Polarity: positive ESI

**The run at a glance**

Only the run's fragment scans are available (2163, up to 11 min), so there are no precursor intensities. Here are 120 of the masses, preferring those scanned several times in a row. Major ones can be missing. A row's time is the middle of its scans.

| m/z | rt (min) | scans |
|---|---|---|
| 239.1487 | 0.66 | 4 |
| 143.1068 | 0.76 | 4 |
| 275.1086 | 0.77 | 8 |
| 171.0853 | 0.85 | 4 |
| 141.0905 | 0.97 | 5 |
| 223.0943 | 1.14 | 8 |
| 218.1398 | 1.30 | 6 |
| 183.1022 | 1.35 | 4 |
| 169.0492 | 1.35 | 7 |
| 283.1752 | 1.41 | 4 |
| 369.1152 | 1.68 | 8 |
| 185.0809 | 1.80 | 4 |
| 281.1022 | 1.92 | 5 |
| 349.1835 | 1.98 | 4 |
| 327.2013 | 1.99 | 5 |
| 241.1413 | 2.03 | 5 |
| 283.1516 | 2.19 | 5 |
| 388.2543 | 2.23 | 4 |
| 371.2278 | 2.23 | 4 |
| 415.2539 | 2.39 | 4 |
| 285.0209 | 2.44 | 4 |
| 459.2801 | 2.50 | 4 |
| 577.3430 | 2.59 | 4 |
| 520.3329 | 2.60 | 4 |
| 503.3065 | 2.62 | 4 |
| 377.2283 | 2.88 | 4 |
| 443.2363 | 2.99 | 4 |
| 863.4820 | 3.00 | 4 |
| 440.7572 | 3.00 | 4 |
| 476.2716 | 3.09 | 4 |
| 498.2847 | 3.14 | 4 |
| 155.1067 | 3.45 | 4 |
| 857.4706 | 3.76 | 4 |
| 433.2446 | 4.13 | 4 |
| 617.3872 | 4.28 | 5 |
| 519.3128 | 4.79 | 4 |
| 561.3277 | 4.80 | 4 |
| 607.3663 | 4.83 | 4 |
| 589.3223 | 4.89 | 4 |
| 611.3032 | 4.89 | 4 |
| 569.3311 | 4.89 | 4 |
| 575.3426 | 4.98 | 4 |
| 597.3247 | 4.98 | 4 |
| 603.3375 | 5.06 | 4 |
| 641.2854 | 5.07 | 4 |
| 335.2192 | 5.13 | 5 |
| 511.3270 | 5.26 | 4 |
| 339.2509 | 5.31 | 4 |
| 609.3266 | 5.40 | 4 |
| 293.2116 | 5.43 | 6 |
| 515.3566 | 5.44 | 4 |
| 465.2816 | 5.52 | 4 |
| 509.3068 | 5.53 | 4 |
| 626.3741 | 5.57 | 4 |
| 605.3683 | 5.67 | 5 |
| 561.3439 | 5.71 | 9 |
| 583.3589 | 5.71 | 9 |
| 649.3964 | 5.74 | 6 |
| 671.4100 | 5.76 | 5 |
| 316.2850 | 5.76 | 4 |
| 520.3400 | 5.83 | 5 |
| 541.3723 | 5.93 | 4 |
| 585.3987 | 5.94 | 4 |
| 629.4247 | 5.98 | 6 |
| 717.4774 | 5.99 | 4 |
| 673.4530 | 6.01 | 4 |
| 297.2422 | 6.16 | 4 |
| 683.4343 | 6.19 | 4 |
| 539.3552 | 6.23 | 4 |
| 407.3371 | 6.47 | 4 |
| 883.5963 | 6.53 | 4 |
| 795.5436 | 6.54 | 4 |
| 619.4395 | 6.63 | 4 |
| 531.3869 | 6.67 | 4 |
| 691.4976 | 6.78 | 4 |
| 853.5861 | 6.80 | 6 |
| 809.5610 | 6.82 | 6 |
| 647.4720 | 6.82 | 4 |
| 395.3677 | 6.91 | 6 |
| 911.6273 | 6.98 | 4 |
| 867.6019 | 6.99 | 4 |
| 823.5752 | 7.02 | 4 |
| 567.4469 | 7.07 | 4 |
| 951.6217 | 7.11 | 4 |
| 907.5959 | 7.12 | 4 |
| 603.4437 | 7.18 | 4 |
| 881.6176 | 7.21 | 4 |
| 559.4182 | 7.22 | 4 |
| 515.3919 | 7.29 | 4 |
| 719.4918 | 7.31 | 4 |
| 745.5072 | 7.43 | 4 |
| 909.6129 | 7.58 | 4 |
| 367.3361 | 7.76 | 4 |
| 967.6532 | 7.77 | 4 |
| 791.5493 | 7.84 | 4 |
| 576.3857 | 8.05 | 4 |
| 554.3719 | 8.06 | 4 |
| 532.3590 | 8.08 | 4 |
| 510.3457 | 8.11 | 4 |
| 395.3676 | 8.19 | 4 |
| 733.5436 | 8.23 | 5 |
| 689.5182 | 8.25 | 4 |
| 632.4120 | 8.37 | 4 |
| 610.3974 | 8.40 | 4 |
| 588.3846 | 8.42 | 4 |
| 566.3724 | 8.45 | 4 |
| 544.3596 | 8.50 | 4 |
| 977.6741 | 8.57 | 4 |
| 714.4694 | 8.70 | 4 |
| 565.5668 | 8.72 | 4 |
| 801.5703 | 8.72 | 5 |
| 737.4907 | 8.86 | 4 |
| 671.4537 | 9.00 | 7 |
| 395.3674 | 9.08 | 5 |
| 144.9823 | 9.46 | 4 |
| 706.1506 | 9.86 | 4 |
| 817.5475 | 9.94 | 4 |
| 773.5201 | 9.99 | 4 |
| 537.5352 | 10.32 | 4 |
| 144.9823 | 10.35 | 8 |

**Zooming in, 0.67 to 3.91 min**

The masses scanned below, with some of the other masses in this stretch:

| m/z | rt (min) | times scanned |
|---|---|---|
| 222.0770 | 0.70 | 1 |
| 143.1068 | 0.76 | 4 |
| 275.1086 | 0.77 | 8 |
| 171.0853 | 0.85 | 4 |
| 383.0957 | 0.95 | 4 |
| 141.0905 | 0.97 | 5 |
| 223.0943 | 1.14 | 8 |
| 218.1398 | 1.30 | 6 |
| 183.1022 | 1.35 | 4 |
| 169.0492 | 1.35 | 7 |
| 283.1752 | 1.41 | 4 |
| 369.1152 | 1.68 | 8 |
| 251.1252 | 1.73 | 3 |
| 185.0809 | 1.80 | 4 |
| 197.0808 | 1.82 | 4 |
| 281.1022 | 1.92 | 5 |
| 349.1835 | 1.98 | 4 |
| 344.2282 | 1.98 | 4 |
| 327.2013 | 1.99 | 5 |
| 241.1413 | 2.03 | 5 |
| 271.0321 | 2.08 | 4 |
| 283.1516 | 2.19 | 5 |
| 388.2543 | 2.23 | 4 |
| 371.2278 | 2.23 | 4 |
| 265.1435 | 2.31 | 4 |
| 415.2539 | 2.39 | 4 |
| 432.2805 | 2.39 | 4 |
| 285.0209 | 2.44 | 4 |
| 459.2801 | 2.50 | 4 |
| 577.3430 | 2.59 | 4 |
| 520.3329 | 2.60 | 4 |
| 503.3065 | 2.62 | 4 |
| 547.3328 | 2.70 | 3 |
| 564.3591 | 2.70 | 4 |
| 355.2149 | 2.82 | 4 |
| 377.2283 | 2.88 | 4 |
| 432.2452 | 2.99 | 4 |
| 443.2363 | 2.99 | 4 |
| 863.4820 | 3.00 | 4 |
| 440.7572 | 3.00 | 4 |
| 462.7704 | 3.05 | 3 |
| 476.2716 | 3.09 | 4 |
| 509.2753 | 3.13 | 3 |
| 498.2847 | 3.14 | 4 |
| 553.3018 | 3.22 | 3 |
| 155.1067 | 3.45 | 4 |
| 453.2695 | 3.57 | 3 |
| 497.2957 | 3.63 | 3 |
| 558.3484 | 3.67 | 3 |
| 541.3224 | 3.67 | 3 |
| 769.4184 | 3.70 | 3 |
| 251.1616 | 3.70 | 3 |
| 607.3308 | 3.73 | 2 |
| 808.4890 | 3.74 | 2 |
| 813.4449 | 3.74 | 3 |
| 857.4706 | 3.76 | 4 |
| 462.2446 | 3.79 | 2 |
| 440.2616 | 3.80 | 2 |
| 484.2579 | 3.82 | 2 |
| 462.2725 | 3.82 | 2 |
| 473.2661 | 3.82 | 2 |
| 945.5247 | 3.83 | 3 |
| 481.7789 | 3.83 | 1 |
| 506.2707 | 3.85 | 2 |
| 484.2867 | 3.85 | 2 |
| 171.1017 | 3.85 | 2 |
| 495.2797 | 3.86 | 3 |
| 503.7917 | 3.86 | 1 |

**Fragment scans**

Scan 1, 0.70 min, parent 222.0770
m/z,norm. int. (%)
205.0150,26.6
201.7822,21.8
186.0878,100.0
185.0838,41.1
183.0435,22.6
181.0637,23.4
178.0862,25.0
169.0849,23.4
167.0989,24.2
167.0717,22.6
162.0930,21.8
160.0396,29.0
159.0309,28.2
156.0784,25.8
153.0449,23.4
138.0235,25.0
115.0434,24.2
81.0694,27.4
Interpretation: Losses from the precursor: CO2 to 178.0862. Low-mass fragments fit 81.0694 C6H9+.

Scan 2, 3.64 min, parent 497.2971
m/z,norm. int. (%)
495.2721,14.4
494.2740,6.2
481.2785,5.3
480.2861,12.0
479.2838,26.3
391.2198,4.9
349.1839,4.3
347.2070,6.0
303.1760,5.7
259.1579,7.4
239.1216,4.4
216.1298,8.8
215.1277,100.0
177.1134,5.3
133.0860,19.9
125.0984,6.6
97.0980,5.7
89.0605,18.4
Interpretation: C23H45O11+; most likely C23H44O11 as [M+H]+. No structure assigned. A better scan would help confirm this. (p = 0.74).
Peaks: 89.0605 C4H9O2+; 215.1277 C11H19O4+; 347.2070 C17H31O7+ loss of C6H14O4; 349.1839 C16H29O8+ loss of C7H16O3; 479.2838 C23H43O10+ loss of H2O

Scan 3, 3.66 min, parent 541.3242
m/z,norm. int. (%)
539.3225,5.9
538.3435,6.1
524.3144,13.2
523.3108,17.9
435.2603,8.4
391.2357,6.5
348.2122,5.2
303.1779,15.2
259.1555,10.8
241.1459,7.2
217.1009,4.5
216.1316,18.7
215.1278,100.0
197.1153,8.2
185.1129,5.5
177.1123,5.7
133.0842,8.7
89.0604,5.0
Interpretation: Best ion formula, uncertain: C25H49O12+. A better scan would help confirm this. (p = 0.63).
Peaks: 89.0604 C4H9O2+; 177.1123 C8H17O4+; 215.1278 C11H19O4+; 217.1009 C17H13+; 523.3108 C25H47O11+ loss of H2O

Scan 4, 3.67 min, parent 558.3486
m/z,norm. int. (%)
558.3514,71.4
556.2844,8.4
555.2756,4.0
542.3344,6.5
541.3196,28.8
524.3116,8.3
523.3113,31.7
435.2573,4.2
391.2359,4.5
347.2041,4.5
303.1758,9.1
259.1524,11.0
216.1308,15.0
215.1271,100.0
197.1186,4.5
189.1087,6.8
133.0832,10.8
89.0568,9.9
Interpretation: Losses from the precursor: NH3 to 541.3196, H2O + NH3 to 523.3113.

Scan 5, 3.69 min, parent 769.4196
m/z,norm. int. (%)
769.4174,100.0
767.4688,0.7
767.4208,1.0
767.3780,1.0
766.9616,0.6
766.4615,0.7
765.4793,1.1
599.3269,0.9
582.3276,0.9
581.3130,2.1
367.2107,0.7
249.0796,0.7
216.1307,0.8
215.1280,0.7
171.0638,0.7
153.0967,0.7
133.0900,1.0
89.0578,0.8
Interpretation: Best ion formula, uncertain: C34H66NaO17+. Another ion of the same compound would help confirm this.

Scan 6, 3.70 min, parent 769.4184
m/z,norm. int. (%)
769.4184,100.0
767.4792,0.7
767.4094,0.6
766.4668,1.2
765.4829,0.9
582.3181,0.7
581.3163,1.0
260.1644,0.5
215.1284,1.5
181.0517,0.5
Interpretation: Best ion formula, uncertain: C34H66NaO17+. Another ion of the same compound would help confirm this.

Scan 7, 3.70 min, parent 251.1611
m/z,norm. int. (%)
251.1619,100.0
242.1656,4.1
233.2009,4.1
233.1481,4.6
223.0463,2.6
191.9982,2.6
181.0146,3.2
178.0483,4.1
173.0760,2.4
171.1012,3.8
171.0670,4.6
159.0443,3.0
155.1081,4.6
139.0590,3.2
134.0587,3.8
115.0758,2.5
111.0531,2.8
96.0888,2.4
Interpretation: Best ion formula, uncertain: C13H24NaO3+. A better scan would help confirm this.

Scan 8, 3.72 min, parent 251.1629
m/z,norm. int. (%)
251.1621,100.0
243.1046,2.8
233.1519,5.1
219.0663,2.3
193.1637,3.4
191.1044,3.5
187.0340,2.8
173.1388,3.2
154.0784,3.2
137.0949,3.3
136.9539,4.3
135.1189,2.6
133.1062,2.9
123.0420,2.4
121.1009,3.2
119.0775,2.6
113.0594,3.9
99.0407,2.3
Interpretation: Best ion formula, uncertain: C13H24NaO3+. A better scan would help confirm this.

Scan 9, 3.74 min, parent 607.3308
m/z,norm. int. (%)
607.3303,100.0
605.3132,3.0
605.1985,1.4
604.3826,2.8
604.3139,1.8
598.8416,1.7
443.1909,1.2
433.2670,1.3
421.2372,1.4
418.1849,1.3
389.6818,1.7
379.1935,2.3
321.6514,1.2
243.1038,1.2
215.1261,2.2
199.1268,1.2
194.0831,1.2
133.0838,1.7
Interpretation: Composition C27H52NaO13+; not identified further. Another ion of the same compound would help confirm this.

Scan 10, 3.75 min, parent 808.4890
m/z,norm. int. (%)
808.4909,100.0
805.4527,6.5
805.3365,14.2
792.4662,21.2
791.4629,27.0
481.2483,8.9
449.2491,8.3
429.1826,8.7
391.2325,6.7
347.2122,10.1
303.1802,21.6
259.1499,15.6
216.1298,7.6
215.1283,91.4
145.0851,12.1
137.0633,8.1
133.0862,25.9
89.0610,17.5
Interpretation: Best ion formula, uncertain: C36H74NO18+. (p = 0.60).
Peaks: 145.0851 C7H13O3+; 215.1283 C11H19O4+; 303.1802 C15H27O6+; 391.2325 C19H35O8+; 791.4629 C36H71O18+ loss of NH3; 808.4909 precursor

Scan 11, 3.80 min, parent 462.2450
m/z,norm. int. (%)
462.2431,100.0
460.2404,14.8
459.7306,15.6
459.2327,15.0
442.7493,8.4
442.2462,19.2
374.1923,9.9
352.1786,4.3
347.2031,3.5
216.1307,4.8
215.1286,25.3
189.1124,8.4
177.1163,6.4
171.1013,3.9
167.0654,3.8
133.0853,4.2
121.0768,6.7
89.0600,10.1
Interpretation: Low-mass fragments fit 171.1013 C9H15O3+, 89.0600 C4H9O2+.

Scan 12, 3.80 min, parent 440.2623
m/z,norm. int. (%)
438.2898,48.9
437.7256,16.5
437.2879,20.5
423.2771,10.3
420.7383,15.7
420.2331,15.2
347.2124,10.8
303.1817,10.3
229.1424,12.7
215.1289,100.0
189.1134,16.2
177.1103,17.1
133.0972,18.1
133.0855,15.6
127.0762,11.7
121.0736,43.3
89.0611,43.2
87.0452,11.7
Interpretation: No confident match or formula.

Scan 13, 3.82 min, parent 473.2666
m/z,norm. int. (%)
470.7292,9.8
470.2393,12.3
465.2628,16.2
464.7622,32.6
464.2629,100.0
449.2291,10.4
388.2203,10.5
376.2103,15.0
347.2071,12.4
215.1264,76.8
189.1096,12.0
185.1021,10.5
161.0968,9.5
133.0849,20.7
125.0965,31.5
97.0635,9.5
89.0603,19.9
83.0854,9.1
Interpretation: Low-mass fragments fit 125.0965 C8H13O+, 89.0603 C4H9O2+, 83.0854 C6H11+.

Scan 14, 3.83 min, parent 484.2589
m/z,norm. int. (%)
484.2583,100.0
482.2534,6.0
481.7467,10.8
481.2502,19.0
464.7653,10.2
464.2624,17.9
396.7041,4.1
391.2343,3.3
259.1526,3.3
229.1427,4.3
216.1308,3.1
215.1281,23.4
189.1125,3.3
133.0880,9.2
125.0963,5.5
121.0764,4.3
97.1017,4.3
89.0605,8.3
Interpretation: Low-mass fragments fit 125.0963 C8H13O+, 121.0764 C7H9N2+, 97.1017 C7H13+.

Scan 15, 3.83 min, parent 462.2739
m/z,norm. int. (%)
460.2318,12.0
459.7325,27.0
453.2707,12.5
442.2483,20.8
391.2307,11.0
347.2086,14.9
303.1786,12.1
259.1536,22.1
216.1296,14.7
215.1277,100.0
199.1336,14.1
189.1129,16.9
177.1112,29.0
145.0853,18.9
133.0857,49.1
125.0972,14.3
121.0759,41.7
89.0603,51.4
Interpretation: Low-mass fragments fit 121.0759 C7H9N2+, 89.0603 C4H9O2+.

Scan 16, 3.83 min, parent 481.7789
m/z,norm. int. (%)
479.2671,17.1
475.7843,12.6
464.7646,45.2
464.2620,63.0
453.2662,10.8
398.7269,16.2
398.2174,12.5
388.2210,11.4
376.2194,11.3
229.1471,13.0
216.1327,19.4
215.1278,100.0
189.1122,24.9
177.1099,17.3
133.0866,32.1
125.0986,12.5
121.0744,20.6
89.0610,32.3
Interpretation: Unknown.

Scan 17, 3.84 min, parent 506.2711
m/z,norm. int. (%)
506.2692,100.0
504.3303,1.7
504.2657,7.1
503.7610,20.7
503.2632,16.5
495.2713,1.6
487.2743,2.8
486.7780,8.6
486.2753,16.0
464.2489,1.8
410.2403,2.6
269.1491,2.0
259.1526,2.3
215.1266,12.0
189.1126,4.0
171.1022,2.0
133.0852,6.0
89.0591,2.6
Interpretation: Best ion formula, uncertain: C25H41NNaO8+. Another ion of the same compound would help confirm this.

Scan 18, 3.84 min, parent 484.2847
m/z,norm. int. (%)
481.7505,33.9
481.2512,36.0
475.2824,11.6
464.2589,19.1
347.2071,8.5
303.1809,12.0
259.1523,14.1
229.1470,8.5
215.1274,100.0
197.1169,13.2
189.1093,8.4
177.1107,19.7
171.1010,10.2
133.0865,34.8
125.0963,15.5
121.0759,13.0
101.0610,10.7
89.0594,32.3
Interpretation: Best ion formula, uncertain: C20H42N3O10+. A better scan would help confirm this. (p = 0.55).
Possible structures for C20H41N3O10 [M+H]+ (probability): [N-]=[N+]=NCCOCCOCCOCCOCCOCCOCCOCCOCCOCCO 0.31; none of these 0.69
Peaks: 89.0594 C4H9O2+; 121.0759 C7H9N2+; 125.0963 C8H13O+; 171.1010 C9H15O3+; 197.1169 C11H17O3+; 215.1274 C11H19O4+; 303.1809 C15H27O6+ loss of C5H15N3O4; 347.2071 C17H31O7+ loss of C3H11N3O3

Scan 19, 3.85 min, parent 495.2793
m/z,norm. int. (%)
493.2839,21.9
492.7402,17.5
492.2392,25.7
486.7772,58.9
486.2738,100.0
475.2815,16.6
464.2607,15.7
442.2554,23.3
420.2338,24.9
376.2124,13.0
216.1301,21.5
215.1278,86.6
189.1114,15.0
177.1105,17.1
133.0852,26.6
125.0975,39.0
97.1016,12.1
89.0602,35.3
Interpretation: Best ion formula, uncertain: C23H43O11+. A better scan would help confirm this.

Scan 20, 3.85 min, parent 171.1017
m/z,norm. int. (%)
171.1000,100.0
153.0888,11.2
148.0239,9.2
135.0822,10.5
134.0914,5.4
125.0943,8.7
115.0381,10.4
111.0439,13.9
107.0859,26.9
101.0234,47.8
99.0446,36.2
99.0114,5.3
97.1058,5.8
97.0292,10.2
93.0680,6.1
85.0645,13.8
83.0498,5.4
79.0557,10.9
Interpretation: C9H15O3+; most likely C9H14O3 as [M+H]+. No structure assigned. A better scan would help confirm this. (p = 0.82).
Possible structures for C9H14O3 [M+H]+ (probability): 4-methoxy-2-propyl-2,3-dihydropyran-6-one, CCCC1CC(OC)=CC(=O)O1 0.10; none of these 0.90
Peaks: 83.0498 C5H7O+ loss of C4H8O2; 85.0645 C5H9O+ loss of C4H6O2; 99.0446 C5H7O2+ loss of C4H8O; 101.0234 C4H5O3+ loss of C5H10; 107.0859 C8H11+ loss of CH2O2 + H2O; 111.0439 C6H7O2+ loss of C3H8O; 115.0381 C5H7O3+ loss of C4H8; 171.1000 precursor

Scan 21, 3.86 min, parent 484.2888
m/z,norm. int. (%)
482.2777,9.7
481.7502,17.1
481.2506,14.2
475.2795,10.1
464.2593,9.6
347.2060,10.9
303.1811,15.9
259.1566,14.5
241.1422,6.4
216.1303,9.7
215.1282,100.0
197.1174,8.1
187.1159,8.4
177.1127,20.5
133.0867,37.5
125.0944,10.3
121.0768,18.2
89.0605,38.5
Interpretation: Best ion formula, uncertain: C25H42NO8+. A better scan would help confirm this. (p = 0.76).
Peaks: 89.0605 C4H9O2+; 177.1127 C8H17O4+; 197.1174 C11H17O3+; 215.1282 C11H19O4+; 241.1422 C13H21O4+; 259.1566 C16H21NO2+•; 303.1811 C15H27O6+ loss of C10H15NO2; 347.2060 C17H31O7+ loss of C8H11NO

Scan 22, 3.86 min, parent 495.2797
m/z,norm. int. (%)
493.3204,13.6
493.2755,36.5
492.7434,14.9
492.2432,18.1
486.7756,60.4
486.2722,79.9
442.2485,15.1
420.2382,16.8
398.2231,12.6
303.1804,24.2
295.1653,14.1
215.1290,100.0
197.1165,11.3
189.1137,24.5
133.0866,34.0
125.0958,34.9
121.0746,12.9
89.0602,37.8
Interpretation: Best ion formula, uncertain: C23H43O11+. A better scan would help confirm this.

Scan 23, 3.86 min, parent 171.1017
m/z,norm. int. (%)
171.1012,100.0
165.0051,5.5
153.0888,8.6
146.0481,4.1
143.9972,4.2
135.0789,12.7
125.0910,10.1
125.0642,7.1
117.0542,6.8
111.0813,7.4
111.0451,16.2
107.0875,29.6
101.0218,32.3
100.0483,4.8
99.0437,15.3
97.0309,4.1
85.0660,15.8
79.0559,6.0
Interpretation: Composition C9H15O3+; not identified further. A better scan would help confirm this.

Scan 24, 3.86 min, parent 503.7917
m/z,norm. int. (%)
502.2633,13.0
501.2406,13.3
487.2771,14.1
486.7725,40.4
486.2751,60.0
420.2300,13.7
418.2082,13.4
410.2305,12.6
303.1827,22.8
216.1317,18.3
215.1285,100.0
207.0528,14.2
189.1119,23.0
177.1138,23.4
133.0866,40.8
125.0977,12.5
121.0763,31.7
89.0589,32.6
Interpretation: Low-mass fragments fit 121.0763 C7H9N2+, 89.0589 C4H9O2+.

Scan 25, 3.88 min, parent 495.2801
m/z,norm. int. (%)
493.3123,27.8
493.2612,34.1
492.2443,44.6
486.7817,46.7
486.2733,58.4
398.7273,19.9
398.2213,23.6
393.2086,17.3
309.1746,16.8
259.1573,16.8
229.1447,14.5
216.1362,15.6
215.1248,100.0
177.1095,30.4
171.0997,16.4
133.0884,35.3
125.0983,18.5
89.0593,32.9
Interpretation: Best ion formula, uncertain: C23H43O11+. A better scan would help confirm this. Some main peaks are unassigned, so the spectrum may be mixed.

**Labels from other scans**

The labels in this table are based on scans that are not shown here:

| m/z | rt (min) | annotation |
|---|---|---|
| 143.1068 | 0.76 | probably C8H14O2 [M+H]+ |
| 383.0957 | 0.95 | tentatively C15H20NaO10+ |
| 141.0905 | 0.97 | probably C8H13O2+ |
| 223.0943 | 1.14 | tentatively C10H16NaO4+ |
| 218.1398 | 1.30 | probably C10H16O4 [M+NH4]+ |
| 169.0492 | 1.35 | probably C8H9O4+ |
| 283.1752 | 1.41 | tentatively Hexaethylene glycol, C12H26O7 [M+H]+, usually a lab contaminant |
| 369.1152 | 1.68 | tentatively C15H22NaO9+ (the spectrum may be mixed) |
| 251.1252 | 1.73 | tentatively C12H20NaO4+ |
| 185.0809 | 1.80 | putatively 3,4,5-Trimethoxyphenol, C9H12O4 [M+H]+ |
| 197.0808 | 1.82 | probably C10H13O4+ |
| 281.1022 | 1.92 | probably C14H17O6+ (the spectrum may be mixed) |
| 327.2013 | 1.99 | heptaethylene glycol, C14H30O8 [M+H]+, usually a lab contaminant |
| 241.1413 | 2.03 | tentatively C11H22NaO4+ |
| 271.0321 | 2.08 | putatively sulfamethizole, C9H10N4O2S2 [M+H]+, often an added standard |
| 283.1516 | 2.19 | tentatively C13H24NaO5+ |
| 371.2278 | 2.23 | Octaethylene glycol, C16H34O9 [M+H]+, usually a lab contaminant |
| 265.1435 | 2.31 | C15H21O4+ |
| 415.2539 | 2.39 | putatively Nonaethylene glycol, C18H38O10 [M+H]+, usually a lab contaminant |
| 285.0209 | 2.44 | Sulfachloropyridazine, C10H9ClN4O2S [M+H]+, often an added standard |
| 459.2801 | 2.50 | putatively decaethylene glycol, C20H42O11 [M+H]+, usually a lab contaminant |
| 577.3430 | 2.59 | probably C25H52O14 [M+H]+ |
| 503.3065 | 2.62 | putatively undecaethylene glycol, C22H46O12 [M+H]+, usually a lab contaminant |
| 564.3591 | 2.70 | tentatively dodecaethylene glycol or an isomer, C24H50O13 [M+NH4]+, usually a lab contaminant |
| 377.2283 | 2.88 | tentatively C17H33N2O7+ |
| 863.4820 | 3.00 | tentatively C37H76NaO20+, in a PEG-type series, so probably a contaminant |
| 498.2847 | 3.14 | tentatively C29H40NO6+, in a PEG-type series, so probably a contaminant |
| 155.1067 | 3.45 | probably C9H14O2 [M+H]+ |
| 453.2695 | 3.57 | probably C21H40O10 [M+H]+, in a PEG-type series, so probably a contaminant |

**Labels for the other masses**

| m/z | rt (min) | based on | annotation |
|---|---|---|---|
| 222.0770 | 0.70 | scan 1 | unknown |
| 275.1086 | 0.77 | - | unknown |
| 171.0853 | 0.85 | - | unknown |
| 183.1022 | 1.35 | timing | probably [M+H-H2O]+ of the molecule that gives 218.1398 (C10H16O4) |
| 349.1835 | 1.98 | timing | probably [M+Na]+ of the molecule that gives 327.2013 (heptaethylene glycol), usually a lab contaminant |
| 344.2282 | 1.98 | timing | probably [M+NH4]+ of the molecule that gives 327.2013 (heptaethylene glycol), usually a lab contaminant |
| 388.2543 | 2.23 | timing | probably [M+NH4]+ of the molecule that gives 371.2278 (Octaethylene glycol), usually a lab contaminant |
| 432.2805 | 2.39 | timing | probably [M+NH4]+ of the molecule that gives 415.2539 (putatively Nonaethylene glycol), usually a lab contaminant |
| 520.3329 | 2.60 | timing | probably [M+NH4]+ of the molecule that gives 503.3065 (putatively undecaethylene glycol), usually a lab contaminant |
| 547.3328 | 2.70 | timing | probably [M+H]+ of the molecule that gives 564.3591 (tentatively dodecaethylene glycol or an isomer), usually a lab contaminant |
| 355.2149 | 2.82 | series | probably a PEG-type polymer or detergent, in a series 44.026 Da apart in neutral mass |
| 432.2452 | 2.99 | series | probably a PEG-type polymer or detergent, in a series 44.026 Da apart in neutral mass |
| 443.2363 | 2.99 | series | probably a PEG-type polymer or detergent, in a series 44.026 Da apart in neutral mass |
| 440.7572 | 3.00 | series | probably a PEG-type polymer or detergent, in a series 44.026 Da apart in neutral mass |
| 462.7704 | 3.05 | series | probably a PEG-type polymer or detergent, in a series 44.026 Da apart in neutral mass |
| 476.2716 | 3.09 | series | probably a PEG-type polymer or detergent, in a series 44.026 Da apart in neutral mass |
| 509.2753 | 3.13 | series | probably a PEG-type polymer or detergent, in a series 44.026 Da apart in neutral mass |
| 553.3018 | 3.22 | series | probably a PEG-type polymer or detergent, in a series 44.026 Da apart in neutral mass |
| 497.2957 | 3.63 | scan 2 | probably C23H44O11 [M+H]+, in a PEG-type series, so probably a contaminant |
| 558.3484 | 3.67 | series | probably a PEG-type polymer or detergent, in a series 44.026 Da apart in neutral mass |
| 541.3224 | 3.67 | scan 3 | tentatively C25H49O12+, in a PEG-type series, so probably a contaminant |
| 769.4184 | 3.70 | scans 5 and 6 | tentatively C34H66NaO17+, in a PEG-type series, so probably a contaminant |
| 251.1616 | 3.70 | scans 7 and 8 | tentatively C13H24NaO3+ |
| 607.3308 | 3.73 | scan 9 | probably C27H52NaO13+ |
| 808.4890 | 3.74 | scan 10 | tentatively C36H74NO18+ |
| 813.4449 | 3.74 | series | probably a PEG-type polymer or detergent, in a series 44.026 Da apart in neutral mass |
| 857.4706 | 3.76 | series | probably a PEG-type polymer or detergent, in a series 44.026 Da apart in neutral mass |
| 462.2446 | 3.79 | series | probably a PEG-type polymer or detergent, in a series 44.026 Da apart in neutral mass |
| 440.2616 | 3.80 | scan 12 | unknown |
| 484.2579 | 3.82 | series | probably a PEG-type polymer or detergent, in a series 44.026 Da apart in neutral mass |
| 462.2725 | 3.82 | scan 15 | unknown |
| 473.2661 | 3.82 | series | probably a PEG-type polymer or detergent, in a series 44.026 Da apart in neutral mass |
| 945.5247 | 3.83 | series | probably a PEG-type polymer or detergent, in a series 44.026 Da apart in neutral mass |
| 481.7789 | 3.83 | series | probably a PEG-type polymer or detergent, in a series 44.026 Da apart in neutral mass |
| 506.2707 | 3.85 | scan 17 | tentatively C25H41NNaO8+, in a PEG-type series, so probably a contaminant |
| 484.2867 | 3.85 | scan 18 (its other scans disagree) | tentatively C20H42N3O10+ |
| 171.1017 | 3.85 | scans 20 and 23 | probably C9H14O3 [M+H]+ |
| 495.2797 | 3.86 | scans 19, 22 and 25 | tentatively C23H43O11+, in a PEG-type series, so probably a contaminant |
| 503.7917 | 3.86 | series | probably a PEG-type polymer or detergent, in a series 44.026 Da apart in neutral mass |

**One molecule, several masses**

- At 1.30 min, 2 masses probably come from one molecule, C10H16O4: 218.1398 [M+NH4]+ and 183.1022 [M+H-H2O]+.
- At 1.99 min, 3 masses probably come from one molecule, heptaethylene glycol (C14H30O8), usually a lab contaminant: 327.2013 [M+H]+, 349.1835 [M+Na]+ and 344.2282 [M+NH4]+.
- At 2.23 min, 2 masses probably come from one molecule, Octaethylene glycol (C16H34O9), usually a lab contaminant: 371.2278 [M+H]+ and 388.2543 [M+NH4]+.
- At 2.39 min, 2 masses probably come from one molecule, putatively Nonaethylene glycol (C18H38O10), usually a lab contaminant: 415.2539 [M+H]+ and 432.2805 [M+NH4]+.
- At 2.62 min, 2 masses probably come from one molecule, putatively undecaethylene glycol (C22H46O12), usually a lab contaminant: 503.3065 [M+H]+ and 520.3329 [M+NH4]+.
- At 2.70 min, 2 masses probably come from one molecule, tentatively dodecaethylene glycol or an isomer (C24H50O13), usually a lab contaminant: 564.3591 [M+NH4]+ and 547.3328 [M+H]+.